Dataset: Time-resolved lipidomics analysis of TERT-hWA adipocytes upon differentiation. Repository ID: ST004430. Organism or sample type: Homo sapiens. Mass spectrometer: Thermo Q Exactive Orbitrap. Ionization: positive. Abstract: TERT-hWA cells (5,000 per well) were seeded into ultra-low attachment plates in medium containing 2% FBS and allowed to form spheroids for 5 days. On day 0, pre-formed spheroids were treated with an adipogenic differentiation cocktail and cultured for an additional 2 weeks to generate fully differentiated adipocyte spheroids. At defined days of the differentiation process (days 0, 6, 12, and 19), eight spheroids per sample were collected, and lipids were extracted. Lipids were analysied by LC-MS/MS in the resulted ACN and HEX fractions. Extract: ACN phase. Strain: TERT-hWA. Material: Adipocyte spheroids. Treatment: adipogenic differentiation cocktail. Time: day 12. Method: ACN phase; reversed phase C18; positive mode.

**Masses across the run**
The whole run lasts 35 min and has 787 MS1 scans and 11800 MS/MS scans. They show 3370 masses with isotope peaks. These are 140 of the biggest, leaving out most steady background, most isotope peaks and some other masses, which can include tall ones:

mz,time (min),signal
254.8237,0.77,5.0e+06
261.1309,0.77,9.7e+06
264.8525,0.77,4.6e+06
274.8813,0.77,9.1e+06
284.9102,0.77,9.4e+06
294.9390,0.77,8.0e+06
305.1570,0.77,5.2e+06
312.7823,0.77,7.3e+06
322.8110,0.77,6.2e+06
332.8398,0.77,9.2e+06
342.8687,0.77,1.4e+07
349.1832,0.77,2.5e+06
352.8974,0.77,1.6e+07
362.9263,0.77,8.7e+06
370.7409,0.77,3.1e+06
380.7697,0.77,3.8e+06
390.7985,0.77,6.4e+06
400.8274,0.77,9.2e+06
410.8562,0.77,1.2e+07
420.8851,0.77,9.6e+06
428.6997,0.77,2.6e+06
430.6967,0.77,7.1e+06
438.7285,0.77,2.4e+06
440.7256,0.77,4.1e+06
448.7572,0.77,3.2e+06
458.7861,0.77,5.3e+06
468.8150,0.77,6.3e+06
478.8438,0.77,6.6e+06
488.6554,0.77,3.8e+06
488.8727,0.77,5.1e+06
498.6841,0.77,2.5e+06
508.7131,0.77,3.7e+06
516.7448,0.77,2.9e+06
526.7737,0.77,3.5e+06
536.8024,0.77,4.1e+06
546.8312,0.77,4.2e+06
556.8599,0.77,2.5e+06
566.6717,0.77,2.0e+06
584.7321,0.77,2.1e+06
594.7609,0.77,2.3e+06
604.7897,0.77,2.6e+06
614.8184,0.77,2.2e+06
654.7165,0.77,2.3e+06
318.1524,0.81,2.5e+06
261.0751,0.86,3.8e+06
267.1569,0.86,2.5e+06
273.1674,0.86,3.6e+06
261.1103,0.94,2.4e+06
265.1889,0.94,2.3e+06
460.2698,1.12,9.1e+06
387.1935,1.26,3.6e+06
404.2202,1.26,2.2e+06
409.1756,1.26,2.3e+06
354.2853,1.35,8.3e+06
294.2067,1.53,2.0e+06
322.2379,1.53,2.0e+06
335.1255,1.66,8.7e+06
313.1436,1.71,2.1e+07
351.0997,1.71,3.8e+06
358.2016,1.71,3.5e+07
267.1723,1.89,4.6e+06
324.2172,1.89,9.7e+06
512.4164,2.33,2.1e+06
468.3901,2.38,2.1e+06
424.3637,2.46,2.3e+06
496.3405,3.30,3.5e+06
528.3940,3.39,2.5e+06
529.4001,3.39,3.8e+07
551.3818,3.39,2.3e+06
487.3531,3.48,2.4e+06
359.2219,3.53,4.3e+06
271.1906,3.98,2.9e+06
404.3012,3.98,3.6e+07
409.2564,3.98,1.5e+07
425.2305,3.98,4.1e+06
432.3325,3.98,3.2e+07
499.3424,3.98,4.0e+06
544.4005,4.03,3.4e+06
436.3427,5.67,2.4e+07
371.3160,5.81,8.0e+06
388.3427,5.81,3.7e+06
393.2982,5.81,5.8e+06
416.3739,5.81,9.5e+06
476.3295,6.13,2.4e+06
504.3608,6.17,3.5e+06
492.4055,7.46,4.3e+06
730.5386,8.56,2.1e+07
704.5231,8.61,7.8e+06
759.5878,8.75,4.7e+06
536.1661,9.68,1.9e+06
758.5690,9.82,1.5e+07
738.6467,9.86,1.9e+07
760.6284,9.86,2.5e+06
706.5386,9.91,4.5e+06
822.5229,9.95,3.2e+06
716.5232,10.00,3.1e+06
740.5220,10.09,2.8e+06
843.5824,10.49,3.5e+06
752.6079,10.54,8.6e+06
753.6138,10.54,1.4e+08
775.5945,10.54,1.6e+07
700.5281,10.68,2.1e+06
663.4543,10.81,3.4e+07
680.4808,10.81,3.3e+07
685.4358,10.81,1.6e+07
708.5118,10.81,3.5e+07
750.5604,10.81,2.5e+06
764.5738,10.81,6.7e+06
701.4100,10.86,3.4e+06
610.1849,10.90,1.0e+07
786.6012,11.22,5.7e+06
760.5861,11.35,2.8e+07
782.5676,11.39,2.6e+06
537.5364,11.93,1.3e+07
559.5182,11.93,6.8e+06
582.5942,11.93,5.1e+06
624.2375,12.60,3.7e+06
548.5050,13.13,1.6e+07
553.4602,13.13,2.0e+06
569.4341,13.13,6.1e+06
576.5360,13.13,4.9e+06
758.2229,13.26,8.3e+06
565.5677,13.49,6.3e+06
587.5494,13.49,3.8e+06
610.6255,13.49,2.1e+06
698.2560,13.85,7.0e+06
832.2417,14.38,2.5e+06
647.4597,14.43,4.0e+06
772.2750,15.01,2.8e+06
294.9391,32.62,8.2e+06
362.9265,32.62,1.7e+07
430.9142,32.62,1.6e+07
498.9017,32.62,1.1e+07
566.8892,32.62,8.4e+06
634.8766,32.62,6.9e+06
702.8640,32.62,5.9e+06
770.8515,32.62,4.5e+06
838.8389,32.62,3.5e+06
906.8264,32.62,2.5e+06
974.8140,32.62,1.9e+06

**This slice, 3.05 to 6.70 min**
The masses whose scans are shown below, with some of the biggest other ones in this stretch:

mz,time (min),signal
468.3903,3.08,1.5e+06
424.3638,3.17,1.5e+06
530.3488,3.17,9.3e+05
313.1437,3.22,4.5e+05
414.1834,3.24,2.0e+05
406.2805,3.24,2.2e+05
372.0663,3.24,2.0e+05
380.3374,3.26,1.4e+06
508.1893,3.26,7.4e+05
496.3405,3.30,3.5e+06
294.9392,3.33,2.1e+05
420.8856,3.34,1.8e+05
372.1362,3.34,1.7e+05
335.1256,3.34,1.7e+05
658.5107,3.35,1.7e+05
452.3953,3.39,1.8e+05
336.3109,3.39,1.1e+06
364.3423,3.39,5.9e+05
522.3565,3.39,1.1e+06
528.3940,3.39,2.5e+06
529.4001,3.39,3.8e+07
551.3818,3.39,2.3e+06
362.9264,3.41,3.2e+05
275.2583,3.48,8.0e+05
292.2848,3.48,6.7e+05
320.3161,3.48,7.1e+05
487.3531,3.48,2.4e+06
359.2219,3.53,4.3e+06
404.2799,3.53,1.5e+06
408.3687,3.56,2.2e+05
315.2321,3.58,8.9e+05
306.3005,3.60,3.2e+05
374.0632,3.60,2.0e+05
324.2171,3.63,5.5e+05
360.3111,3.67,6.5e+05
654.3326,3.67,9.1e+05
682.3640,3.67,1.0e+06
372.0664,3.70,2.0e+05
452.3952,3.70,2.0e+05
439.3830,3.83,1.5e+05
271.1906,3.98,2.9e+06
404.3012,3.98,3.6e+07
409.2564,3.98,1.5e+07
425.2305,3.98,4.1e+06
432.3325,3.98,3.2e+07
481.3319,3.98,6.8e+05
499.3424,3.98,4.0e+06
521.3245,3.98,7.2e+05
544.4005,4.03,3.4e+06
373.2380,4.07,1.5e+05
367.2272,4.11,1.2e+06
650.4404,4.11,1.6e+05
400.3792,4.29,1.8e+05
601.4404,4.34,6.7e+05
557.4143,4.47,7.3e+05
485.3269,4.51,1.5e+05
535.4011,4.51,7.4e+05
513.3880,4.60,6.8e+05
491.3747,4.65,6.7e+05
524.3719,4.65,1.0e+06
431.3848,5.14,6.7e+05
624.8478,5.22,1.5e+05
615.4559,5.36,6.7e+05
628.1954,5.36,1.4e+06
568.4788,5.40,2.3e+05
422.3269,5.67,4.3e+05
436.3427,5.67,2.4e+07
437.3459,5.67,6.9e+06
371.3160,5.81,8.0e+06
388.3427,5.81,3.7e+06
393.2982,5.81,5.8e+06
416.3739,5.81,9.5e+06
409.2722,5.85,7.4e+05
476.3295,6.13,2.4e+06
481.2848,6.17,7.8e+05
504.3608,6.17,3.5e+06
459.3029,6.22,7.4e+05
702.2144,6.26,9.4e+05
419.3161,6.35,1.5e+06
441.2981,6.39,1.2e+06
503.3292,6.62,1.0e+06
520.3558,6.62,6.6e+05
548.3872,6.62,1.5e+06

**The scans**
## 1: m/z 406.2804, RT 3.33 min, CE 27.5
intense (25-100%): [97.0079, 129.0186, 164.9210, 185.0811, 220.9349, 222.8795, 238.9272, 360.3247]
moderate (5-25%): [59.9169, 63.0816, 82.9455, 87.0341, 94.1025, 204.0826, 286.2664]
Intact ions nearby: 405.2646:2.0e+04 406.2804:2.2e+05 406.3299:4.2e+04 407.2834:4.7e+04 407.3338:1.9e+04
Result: Ion formula probably C20H40NO7+. The call may need more than this one scan. Some main peaks are unassigned, so the spectrum may be mixed.

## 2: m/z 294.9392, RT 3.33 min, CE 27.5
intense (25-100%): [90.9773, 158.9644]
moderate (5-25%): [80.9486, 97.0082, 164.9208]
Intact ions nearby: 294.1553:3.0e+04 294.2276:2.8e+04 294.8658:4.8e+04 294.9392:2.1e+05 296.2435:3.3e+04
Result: Reads as salt cluster ion. (p = 0.80)

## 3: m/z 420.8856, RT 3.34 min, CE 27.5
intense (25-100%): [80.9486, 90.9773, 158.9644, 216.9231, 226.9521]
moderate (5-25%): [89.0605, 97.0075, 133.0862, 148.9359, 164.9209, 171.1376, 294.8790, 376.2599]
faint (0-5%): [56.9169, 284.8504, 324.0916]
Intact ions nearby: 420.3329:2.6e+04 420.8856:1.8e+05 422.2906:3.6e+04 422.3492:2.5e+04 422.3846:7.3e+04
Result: Reads as inorganic or metal-containing ion. (p = 0.80)

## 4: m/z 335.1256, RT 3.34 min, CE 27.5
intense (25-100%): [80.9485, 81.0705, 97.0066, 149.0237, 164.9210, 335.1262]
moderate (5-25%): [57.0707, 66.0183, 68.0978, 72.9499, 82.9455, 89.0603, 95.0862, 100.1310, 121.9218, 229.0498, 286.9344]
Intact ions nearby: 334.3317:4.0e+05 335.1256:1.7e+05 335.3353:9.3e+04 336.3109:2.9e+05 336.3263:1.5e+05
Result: Ion formula C19H20NaO4+; adduct and structure open. This ion alone may not settle the call.

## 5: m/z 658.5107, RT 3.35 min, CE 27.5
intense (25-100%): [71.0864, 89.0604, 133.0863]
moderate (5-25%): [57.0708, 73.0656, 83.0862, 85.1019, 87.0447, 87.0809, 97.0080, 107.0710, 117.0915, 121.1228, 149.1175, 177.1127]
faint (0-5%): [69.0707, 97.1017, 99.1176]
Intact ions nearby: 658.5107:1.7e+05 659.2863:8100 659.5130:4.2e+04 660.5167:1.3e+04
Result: [M+NH4]+ of C33H68O11; a weak lead is C13-Alcohol-10-ethoxylate, CCCCCCCCCCCCCOCCOCCOCCOCCOCCOCCOCCOCCOCCOCCO or something close to it. (p = 0.52). Likely class: Organooxygen compounds.
Possible structures for C33H68O11 [M+NH4]+ (probability):
- 0.38 C13-Alcohol-10-ethoxylate, CCCCCCCCCCCCCOCCOCCOCCOCCOCCOCCOCCOCCOCCOCCO
- 0.04 CC(C)CCCCCCCCCCOCCOCCOCCOCCOCCOCCOCCOCCOCCOCCO
- 0.58 not listed
Peaks:
- 57.0708 = C4H9+
- 69.0707 = C5H9+
- 71.0864 = C5H11+
- 73.0656 = C4H9O+
- 83.0862 = C6H11+
- 85.1019 = C6H13+
- 87.0447 = C4H7O2+
- 87.0809 = C5H11O+
- 89.0604 = C4H9O2+
- 97.1017 = C7H13+
- 99.1176 = C7H15+
- 107.0710 = C4H11O3+
- 117.0915 = C6H13O2+
- 133.0863 = C6H13O3+
- 149.1175 = C7H17O3+
- 177.1127 = C8H17O4+

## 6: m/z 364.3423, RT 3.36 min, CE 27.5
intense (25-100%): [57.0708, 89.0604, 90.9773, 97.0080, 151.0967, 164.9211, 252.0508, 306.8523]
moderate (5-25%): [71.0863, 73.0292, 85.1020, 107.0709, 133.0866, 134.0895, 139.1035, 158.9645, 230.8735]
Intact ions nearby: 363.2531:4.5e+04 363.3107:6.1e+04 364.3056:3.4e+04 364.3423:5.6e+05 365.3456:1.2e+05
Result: [M+NH4]+ of C20H42O4; a weak lead is 2-[2-(2-tetradecoxyethoxy)ethoxy]ethanol, CCCCCCCCCCCCCCOCCOCCOCCO or something close to it. (p = 0.60).
Peaks:
- 57.0708 = C4H9+
- 71.0863 = C5H11+
- 73.0292 = C3H5O2+
- 85.1020 = C6H13+
- 107.0709 = C4H11O3+
- 151.0967 = C6H15O4+

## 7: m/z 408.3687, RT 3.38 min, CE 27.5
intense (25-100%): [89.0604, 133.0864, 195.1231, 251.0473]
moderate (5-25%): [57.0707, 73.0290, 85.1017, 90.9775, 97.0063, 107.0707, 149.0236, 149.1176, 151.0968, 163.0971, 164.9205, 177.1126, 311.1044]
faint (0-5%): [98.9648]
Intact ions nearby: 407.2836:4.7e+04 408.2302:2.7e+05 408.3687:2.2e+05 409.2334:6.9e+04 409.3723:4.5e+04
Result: Ion formula probably C22H50NO5+. (p = 0.64) The spectrum may be mixed.
Possible structures for C22H46O5 [M+NH4]+ (probability):
- 0.39 2-[2-[2-(2-tetradecoxyethoxy)ethoxy]ethoxy]ethanol, CCCCCCCCCCCCCCOCCOCCOCCOCCO
- 0.03 CCCCCCCCCCCCC(C)OCCOCCOCCOCCO (in silico)
- 0.58 not listed
Peaks:
- 57.0707 = C4H9+
- 73.0290 = C3H5O2+
- 85.1017 = C6H13+
- 107.0707 = C4H11O3+
- 149.1176 = C7H17O3+
- 151.0968 = C6H15O4+
- 163.0971 = C7H15O4+
- 195.1231 = C8H19O5+

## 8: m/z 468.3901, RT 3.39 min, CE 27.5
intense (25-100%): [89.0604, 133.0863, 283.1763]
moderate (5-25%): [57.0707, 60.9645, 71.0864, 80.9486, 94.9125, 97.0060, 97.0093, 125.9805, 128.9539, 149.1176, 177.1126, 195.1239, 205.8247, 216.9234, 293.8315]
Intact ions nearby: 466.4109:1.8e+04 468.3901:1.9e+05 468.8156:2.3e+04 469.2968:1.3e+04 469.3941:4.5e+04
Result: Likely formula C24H50O7 ([M+NH4]+, ion C24H54NO7+). (p = 0.74). Likely class: Organooxygen compounds.
Possible structures for C24H50O7 [M+NH4]+ (probability):
- 0.14 Hexaethylene glycol monododecyl ether, CCCCCCCCCCCCOCCOCCOCCOCCOCCOCCO
- 0.10 CCCCCCCCCCC(C)OCCOCCOCCOCCOCCOCCO (in silico)
- 0.05 CC(C)CC(C)CC(CC(C)C)OCCOCCOCCOCCOCCOCCO
- 0.71 not listed
Peaks:
- 57.0707 = C4H9+
- 71.0864 = C5H11+
- 149.1176 = C7H17O3+
- 195.1239 = C8H19O5+
- 283.1763 = C12H27O7+

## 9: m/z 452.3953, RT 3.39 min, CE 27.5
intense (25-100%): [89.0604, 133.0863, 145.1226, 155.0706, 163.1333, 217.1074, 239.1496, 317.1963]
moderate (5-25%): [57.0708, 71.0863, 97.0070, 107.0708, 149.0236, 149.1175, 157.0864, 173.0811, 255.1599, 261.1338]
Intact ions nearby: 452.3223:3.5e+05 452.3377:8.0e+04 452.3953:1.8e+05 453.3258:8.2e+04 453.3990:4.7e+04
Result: Likely formula C24H50O6 ([M+NH4]+, ion C24H54NO6+). (p = 0.78) The spectrum may be mixed.
Possible structures for C24H50O6 [M+NH4]+ (probability):
- 0.19 CCCCCCCCCCCCCCOCCOCCOCCOCCOCCO
- 0.09 CCCCCCCCCCOCCOCCOCCOCCOCCOCCCC
- 0.72 not listed
Peaks:
- 57.0708 = C4H9+
- 71.0863 = C5H11+
- 107.0708 = C4H11O3+
- 145.1226 = C8H17O2+
- 149.1175 = C7H17O3+
- 155.0706 = C8H11O3+
- 157.0864 = C8H13O3+
- 163.1333 = C8H19O3+
- 173.0811 = C8H13O4+
- 239.1496 = C10H23O6+

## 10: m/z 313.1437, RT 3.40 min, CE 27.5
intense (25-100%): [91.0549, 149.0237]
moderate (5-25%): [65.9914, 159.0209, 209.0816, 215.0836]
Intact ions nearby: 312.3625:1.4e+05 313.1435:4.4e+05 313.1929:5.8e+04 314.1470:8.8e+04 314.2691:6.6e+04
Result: [M+H]+ of C19H20O4; probably Benzyl butyl phthalate, CCCCOC(=O)c1ccccc1C(=O)OCc1ccccc1 or a near isomer. (p = 0.83). Likely class: Benzene and substituted derivatives.
Peaks:
- 91.0549 = C7H7+
- 149.0237 = C8H5O3+
- 209.0816 = C11H13O4+

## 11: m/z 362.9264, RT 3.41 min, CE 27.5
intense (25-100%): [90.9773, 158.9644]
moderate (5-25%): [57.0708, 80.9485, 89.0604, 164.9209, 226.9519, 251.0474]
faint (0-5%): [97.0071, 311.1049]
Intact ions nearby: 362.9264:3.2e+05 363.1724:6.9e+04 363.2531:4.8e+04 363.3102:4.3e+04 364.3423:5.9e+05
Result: Reads as salt cluster ion. (p = 0.94)

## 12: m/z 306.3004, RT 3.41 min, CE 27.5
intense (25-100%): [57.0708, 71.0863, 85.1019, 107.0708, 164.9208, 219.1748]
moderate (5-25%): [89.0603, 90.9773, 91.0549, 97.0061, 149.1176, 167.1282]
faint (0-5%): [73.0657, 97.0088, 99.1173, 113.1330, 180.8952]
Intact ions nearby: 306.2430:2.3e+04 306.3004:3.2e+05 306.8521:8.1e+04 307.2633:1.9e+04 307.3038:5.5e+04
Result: Likely formula C17H36O3 ([M+NH4]+, ion C17H40NO3+). (p = 0.82).
Possible structures for C17H36O3 [M+NH4]+ (probability):
- 0.22 2-(2-tridecoxyethoxy)ethanol, CCCCCCCCCCCCCOCCOCCO
- 0.04 2-[2-(11-methyldodecoxy)ethoxy]ethanol, CC(C)CCCCCCCCCCOCCOCCO
- 0.74 not listed
Peaks:
- 57.0708 = C4H9+
- 71.0863 = C5H11+
- 73.0657 = C4H9O+
- 85.1019 = C6H13+
- 99.1173 = C7H15+
- 107.0708 = C4H11O3+
- 113.1330 = C8H17+
- 149.1176 = C7H17O3+

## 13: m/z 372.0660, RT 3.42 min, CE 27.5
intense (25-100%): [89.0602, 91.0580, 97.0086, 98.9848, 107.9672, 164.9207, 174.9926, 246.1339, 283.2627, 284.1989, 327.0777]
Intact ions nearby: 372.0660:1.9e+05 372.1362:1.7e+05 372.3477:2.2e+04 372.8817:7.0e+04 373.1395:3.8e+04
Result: Reads as inorganic or metal-containing ion. This scan alone may not settle the call. (p = 0.78) The spectrum may be mixed.

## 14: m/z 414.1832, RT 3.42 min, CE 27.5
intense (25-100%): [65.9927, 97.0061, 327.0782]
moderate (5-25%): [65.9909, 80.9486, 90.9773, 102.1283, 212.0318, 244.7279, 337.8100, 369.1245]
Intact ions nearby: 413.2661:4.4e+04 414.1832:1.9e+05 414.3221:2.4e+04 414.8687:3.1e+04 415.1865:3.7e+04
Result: Mass differences fit C2H7N to 369.1245. Small ions: 102.1283 C6H16N+. No formula scored well. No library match.

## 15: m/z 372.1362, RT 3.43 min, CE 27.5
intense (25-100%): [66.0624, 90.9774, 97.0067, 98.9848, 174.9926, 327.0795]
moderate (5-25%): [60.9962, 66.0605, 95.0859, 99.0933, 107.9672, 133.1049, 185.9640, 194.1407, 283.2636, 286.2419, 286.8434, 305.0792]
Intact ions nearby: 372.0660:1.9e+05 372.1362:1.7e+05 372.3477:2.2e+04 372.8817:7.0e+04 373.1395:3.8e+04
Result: Small ions: 95.0859 C7H11+. No formula scored well. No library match. The spectrum may be mixed.

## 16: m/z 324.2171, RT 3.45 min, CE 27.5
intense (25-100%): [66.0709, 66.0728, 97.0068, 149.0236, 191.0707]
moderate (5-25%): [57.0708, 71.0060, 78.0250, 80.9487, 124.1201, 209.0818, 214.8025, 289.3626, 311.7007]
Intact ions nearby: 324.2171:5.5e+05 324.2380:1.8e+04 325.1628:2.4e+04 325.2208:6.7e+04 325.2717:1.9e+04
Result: Ion formula C18H30NO4+; adduct and structure open. This scan alone may not settle the call. Some main peaks are unassigned, so the spectrum may be mixed.

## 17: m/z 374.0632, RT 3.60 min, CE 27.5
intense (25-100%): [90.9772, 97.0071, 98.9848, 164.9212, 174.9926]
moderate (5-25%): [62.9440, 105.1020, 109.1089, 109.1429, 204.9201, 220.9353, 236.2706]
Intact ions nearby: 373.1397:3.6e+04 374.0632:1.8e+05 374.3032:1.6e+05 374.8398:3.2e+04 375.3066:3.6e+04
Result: Reads as inorganic or metal-containing ion. This scan alone may not settle the call. (p = 0.78) The spectrum may be mixed.

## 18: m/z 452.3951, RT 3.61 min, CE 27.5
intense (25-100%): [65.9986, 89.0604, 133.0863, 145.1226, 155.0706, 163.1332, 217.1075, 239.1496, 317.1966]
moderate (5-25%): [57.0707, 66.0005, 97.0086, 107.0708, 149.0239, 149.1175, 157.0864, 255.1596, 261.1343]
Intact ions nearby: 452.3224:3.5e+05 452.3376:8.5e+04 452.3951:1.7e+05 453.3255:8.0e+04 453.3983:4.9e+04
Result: Ion formula probably C24H54NO6+. (p = 0.80) The spectrum may be mixed.
Peaks:
- 57.0707 = C4H9+
- 107.0708 = C4H11O3+
- 145.1226 = C8H17O2+
- 149.1175 = C7H17O3+
- 155.0706 = C8H11O3+
- 157.0864 = C8H13O3+
- 163.1332 = C8H19O3+
- 239.1496 = C10H23O6+

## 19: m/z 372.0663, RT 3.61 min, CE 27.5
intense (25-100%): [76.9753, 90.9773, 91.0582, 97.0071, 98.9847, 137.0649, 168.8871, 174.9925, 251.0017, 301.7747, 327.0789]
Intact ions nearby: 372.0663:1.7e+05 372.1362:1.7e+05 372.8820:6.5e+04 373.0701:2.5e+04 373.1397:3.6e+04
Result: Reads as inorganic or metal-containing ion. This scan alone may not settle the call. (p = 0.78) The spectrum may be mixed.

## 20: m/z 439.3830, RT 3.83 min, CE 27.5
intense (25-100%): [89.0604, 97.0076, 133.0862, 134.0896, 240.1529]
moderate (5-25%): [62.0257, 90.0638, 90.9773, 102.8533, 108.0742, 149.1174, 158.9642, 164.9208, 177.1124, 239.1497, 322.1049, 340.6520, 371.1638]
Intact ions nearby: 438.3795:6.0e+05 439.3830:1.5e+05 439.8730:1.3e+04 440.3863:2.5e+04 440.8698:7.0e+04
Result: Likely formula C23H48O6 ([M+NH4]+, ion C23H52NO6+). (p = 0.80) Likely class: Organooxygen compounds. What was isolated is the M+1 isotope of that ion.

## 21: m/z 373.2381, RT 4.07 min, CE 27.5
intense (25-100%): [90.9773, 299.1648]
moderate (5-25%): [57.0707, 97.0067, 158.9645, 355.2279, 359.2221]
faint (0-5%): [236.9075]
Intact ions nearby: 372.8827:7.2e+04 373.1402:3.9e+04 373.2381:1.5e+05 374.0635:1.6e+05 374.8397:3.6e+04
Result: Ion formula probably C23H33O4+. (p = 0.69).
Peaks:
- 57.0707 = C4H9+
- 299.1648 = C19H23O3+ loss of C4H10O
- 355.2279 = C23H31O3+ loss of H2O
- 359.2221 = C22H31O4+ loss of CH2

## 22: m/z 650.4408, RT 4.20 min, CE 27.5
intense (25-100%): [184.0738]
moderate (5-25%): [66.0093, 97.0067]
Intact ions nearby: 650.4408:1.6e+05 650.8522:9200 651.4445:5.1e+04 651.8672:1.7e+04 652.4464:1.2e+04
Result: Ion formula C33H65NO9P+; adduct and structure open. (p = 0.98). Likely class: Glycerophospholipids.
Peaks:
- 66.0093 = C4H2O+•
- 184.0738 = C5H15NO4P+

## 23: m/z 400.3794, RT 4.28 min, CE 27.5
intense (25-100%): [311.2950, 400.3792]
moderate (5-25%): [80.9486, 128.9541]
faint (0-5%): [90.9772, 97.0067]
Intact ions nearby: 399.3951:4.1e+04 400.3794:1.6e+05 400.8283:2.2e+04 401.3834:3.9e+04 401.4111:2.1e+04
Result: Ion formula C24H50NO3+; adduct and structure open. (p = 0.99).
Possible structures for C24H50NO3 [M]+ (probability):
- 0.43 2-hydroxyethyl-dimethyl-(2-octadecanoyloxyethyl)azanium, CCCCCCCCCCCCCCCCCC(=O)OCC[N+](C)(C)CCO
- 0.57 not listed
Peaks:
- 311.2950 = C20H39O2+ loss of C4H11NO
- 400.3792 = precursor

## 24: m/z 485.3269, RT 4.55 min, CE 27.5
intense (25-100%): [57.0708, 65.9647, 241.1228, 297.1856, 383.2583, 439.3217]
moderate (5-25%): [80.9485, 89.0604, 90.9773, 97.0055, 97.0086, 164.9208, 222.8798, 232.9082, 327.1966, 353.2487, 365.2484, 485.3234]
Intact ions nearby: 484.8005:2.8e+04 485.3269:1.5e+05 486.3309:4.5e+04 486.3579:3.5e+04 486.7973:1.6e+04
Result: Likely formula C30H44O5 ([M+H]+, ion C30H45O5+). (p = 0.89). Likely class: Benzene and substituted derivatives.
Peaks:
- 57.0708 = C4H9+
- 241.1228 = C16H17O2+
- 297.1856 = C20H25O2+
- 327.1966 = C21H27O3+
- 353.2487 = C24H33O2+
- 365.2484 = C25H33O2+
- 383.2583 = C25H35O3+
- 439.3217 = C29H43O3+ loss of CH2O2
- 485.3234 = precursor

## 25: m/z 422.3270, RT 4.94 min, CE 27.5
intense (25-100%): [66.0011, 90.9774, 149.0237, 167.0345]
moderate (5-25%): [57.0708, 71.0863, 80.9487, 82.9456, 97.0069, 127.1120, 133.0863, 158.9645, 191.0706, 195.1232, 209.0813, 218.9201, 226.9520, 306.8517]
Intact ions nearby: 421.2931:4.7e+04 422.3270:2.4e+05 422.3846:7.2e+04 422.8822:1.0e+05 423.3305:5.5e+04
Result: Ion formula C25H44NO4+; adduct and structure open. (p = 0.96). Likely class: Benzene and substituted derivatives.
Possible structures for C25H40O4 [M+NH4]+ (probability):
- 0.04 3-O-nonyl 1-O-octyl benzene-1,3-dicarboxylate, CCCCCCCCCOC(=O)c1cccc(C(=O)OCCCCCCCC)c1
- 0.04 1-O-propyl 3-O-tetradecyl benzene-1,3-dicarboxylate, CCCCCCCCCCCCCCOC(=O)c1cccc(C(=O)OCCC)c1
- 0.04 1-O-propyl 4-O-tetradecyl benzene-1,4-dicarboxylate, CCCCCCCCCCCCCCOC(=O)c1ccc(C(=O)OCCC)cc1
- 0.88 not listed
Peaks:
- 57.0708 = C4H9+
- 71.0863 = C5H11+
- 127.1120 = C8H15O+
- 149.0237 = C8H5O3+
- 167.0345 = C8H7O4+
- 191.0706 = C11H11O3+
- 209.0813 = C11H13O4+

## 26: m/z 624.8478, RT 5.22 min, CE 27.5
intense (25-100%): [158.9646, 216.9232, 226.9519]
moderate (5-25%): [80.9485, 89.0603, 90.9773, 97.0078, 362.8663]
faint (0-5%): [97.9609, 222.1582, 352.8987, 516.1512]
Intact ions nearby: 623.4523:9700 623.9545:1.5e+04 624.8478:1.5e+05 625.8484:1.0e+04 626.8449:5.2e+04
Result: Reads as inorganic or metal-containing ion. (p = 0.80)

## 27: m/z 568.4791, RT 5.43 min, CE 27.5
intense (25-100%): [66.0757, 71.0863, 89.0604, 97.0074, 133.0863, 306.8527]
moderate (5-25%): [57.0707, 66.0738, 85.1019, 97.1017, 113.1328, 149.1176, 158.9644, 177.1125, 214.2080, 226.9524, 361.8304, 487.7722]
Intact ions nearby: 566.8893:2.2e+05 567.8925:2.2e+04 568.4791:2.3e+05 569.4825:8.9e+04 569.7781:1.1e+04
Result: Likely formula C30H62O8 ([M+NH4]+, ion C30H66NO8+). (p = 0.95).
Possible structures for C30H62O8 [M+NH4]+ (probability):
- 0.51 CCCCCCCCCCCCCCCCOCCOCCOCCOCCOCCOCCOCCO
- 0.49 not listed
Peaks:
- 57.0707 = C4H9+
- 71.0863 = C5H11+
- 85.1019 = C6H13+
- 97.1017 = C7H13+
- 113.1328 = C8H17+
- 149.1176 = C7H17O3+

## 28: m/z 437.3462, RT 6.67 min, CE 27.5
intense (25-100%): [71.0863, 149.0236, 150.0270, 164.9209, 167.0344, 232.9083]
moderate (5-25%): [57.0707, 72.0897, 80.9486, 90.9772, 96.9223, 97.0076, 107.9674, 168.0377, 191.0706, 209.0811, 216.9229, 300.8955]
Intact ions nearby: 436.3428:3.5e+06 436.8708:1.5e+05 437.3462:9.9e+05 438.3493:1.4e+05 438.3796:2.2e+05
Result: Ion formula C26H46NO4+; adduct and structure open. What was isolated is the M+1 isotope of that ion.

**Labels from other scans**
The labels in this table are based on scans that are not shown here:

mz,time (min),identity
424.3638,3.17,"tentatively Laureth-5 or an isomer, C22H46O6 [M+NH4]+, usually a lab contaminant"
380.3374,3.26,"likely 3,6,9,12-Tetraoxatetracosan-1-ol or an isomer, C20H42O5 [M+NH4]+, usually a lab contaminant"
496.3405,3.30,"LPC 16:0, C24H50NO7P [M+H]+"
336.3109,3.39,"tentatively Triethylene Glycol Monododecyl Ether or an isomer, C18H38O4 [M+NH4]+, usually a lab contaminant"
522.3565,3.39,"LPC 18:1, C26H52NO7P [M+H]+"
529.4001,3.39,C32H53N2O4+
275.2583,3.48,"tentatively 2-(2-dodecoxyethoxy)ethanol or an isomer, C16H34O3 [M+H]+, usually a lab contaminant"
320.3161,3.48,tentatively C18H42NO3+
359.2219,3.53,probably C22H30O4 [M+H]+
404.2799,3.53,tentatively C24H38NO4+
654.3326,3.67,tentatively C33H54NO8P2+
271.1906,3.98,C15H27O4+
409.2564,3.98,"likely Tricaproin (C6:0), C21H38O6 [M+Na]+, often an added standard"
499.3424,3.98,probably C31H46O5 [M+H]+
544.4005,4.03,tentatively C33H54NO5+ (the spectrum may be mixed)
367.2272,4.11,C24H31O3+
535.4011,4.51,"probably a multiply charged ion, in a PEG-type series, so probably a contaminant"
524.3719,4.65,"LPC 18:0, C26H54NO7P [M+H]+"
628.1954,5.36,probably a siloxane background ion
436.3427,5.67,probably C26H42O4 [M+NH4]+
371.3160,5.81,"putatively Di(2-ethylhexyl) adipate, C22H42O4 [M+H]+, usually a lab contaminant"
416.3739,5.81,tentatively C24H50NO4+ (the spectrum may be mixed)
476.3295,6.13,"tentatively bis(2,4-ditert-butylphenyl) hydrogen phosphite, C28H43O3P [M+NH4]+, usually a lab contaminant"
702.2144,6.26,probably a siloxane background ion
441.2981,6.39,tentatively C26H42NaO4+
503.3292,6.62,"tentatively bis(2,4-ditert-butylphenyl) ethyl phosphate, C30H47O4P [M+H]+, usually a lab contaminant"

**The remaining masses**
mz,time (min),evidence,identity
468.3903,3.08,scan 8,"probably C24H50O7 [M+NH4]+, in a PEG-type series, so probably a contaminant"
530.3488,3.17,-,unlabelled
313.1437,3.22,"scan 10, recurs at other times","likely Benzyl butyl phthalate or an isomer, C19H20O4 [M+H]+, usually a lab contaminant (perhaps background, or a peak's tail)"
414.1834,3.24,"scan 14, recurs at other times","unlabelled (perhaps background, or a peak's tail)"
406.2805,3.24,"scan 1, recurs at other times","tentatively C20H40NO7+ (the spectrum may be mixed) (perhaps background, or a peak's tail)"
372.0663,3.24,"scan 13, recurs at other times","probably an inorganic or metal-containing ion (perhaps background, or a peak's tail)"
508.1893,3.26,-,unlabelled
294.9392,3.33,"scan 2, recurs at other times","probably a salt cluster ion (perhaps background, or a peak's tail)"
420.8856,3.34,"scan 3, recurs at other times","probably an inorganic or metal-containing ion (perhaps background, or a peak's tail)"
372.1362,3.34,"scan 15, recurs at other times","unlabelled (perhaps background, or a peak's tail)"
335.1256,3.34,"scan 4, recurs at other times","probably C19H20NaO4+ (perhaps background, or a peak's tail)"
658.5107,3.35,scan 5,"tentatively C13-Alcohol-10-ethoxylate or an isomer, C33H68O11 [M+NH4]+, usually a lab contaminant"
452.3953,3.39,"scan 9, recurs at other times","probably C24H50O6 [M+NH4]+ (the spectrum may be mixed) (perhaps background, or a peak's tail)"
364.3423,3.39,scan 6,"tentatively 2-[2-(2-tetradecoxyethoxy)ethoxy]ethanol or an isomer, C20H42O4 [M+NH4]+, usually a lab contaminant"
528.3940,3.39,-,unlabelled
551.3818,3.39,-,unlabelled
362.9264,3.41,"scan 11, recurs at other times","probably a salt cluster ion (perhaps background, or a peak's tail)"
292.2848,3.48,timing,"probably [M+NH4]+ of the molecule that gives 275.2583 (tentatively 2-(2-dodecoxyethoxy)ethanol or an isomer), usually a lab contaminant"
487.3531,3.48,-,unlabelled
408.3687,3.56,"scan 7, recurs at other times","tentatively C22H50NO5+ (the spectrum may be mixed) (perhaps background, or a peak's tail)"
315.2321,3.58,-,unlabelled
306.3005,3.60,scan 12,probably C17H36O3 [M+NH4]+
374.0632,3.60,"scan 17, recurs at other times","probably an inorganic or metal-containing ion (perhaps background, or a peak's tail)"
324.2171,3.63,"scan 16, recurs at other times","probably C18H30NO4+ (the spectrum may be mixed) (perhaps background, or a peak's tail)"
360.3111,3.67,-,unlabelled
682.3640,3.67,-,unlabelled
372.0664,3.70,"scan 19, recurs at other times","probably an inorganic or metal-containing ion (perhaps background, or a peak's tail)"
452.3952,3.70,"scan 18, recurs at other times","tentatively C24H54NO6+ (the spectrum may be mixed) (perhaps background, or a peak's tail)"
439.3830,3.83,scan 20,perhaps an isotope peak of C23H52NO6+
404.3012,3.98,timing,"probably [M+NH4]+ of the molecule that gives 409.2564 (likely Tricaproin (C6:0)), often an added standard"
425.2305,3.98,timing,"probably [M+K]+ of the molecule that gives 409.2564 (likely Tricaproin (C6:0)), often an added standard"
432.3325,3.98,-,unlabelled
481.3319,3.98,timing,probably [M+H-H2O]+ of the molecule that gives 499.3424 (C31H46O5)
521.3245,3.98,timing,probably [M+Na]+ of the molecule that gives 499.3424 (C31H46O5)
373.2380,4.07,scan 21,tentatively C23H33O4+
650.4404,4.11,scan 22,C33H65NO9P+
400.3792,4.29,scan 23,C24H50NO3+
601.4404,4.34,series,"likely an ethoxylated polymer, in a series with steps of C2H4O"
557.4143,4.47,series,"likely an ethoxylated polymer, in a series with steps of C2H4O"
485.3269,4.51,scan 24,probably C30H44O5 [M+H]+
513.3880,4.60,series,"likely an ethoxylated polymer, in a series with steps of C2H4O"
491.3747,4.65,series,"likely an ethoxylated polymer, in a series with steps of C2H4O"
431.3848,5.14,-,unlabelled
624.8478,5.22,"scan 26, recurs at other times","probably an inorganic or metal-containing ion (perhaps background, or a peak's tail)"
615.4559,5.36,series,"likely an ethoxylated polymer, in a series with steps of C2H4O"
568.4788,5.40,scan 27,"probably C30H62O8 [M+NH4]+, in a PEG-type series, so probably a contaminant"
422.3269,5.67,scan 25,C25H44NO4+
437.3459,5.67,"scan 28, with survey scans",probably an isotope peak of 436.3427
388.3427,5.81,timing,"probably [M+NH4]+ of the molecule that gives 371.3160 (putatively Di(2-ethylhexyl) adipate), usually a lab contaminant"
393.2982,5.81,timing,"probably [M+Na]+ of the molecule that gives 371.3160 (putatively Di(2-ethylhexyl) adipate), usually a lab contaminant"
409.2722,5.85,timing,"probably [M+K]+ of the molecule that gives 371.3160 (putatively Di(2-ethylhexyl) adipate), usually a lab contaminant"
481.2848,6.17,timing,"probably [M+Na]+ of the molecule that gives 476.3295 (C28H43O3P), usually a lab contaminant"
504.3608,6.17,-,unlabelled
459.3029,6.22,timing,"probably [M+H]+ of the molecule that gives 476.3295 (C28H43O3P), usually a lab contaminant"
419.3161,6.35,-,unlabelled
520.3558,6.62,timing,"probably [M+NH4]+ of the molecule that gives 503.3292 (tentatively bis(2,4-ditert-butylphenyl) ethyl phosphate), usually a lab contaminant"
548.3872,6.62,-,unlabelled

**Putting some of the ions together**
- At 3.48 min, 2 masses probably come from one molecule, tentatively 2-(2-dodecoxyethoxy)ethanol or an isomer (C16H34O3), usually a lab contaminant: 275.2583 [M+H]+ and 292.2848 [M+NH4]+.
- At 3.98 min, 3 masses probably come from one molecule, likely Tricaproin (C6:0) (C21H38O6), often an added standard: 409.2564 [M+Na]+, 404.3012 [M+NH4]+ and 425.2305 [M+K]+.
- At 3.98 min, 3 masses probably come from one molecule, C31H46O5: 499.3424 [M+H]+, 521.3245 [M+Na]+ and 481.3319 [M+H-H2O]+.
- At 5.81 min, 4 masses probably come from one molecule, putatively Di(2-ethylhexyl) adipate (C22H42O4), usually a lab contaminant: 371.3160 [M+H]+, 393.2982 [M+Na]+, 388.3427 [M+NH4]+ and 409.2722 [M+K]+.
- At 6.13 min, 3 masses probably come from one molecule, tentatively bis(2,4-ditert-butylphenyl) hydrogen phosphite (C28H43O3P), usually a lab contaminant: 476.3295 [M+NH4]+, 459.3029 [M+H]+ and 481.2848 [M+Na]+.
- At 6.62 min, 2 masses probably come from one molecule, tentatively bis(2,4-ditert-butylphenyl) ethyl phosphate (C30H47O4P), usually a lab contaminant: 503.3292 [M+H]+ and 520.3558 [M+NH4]+.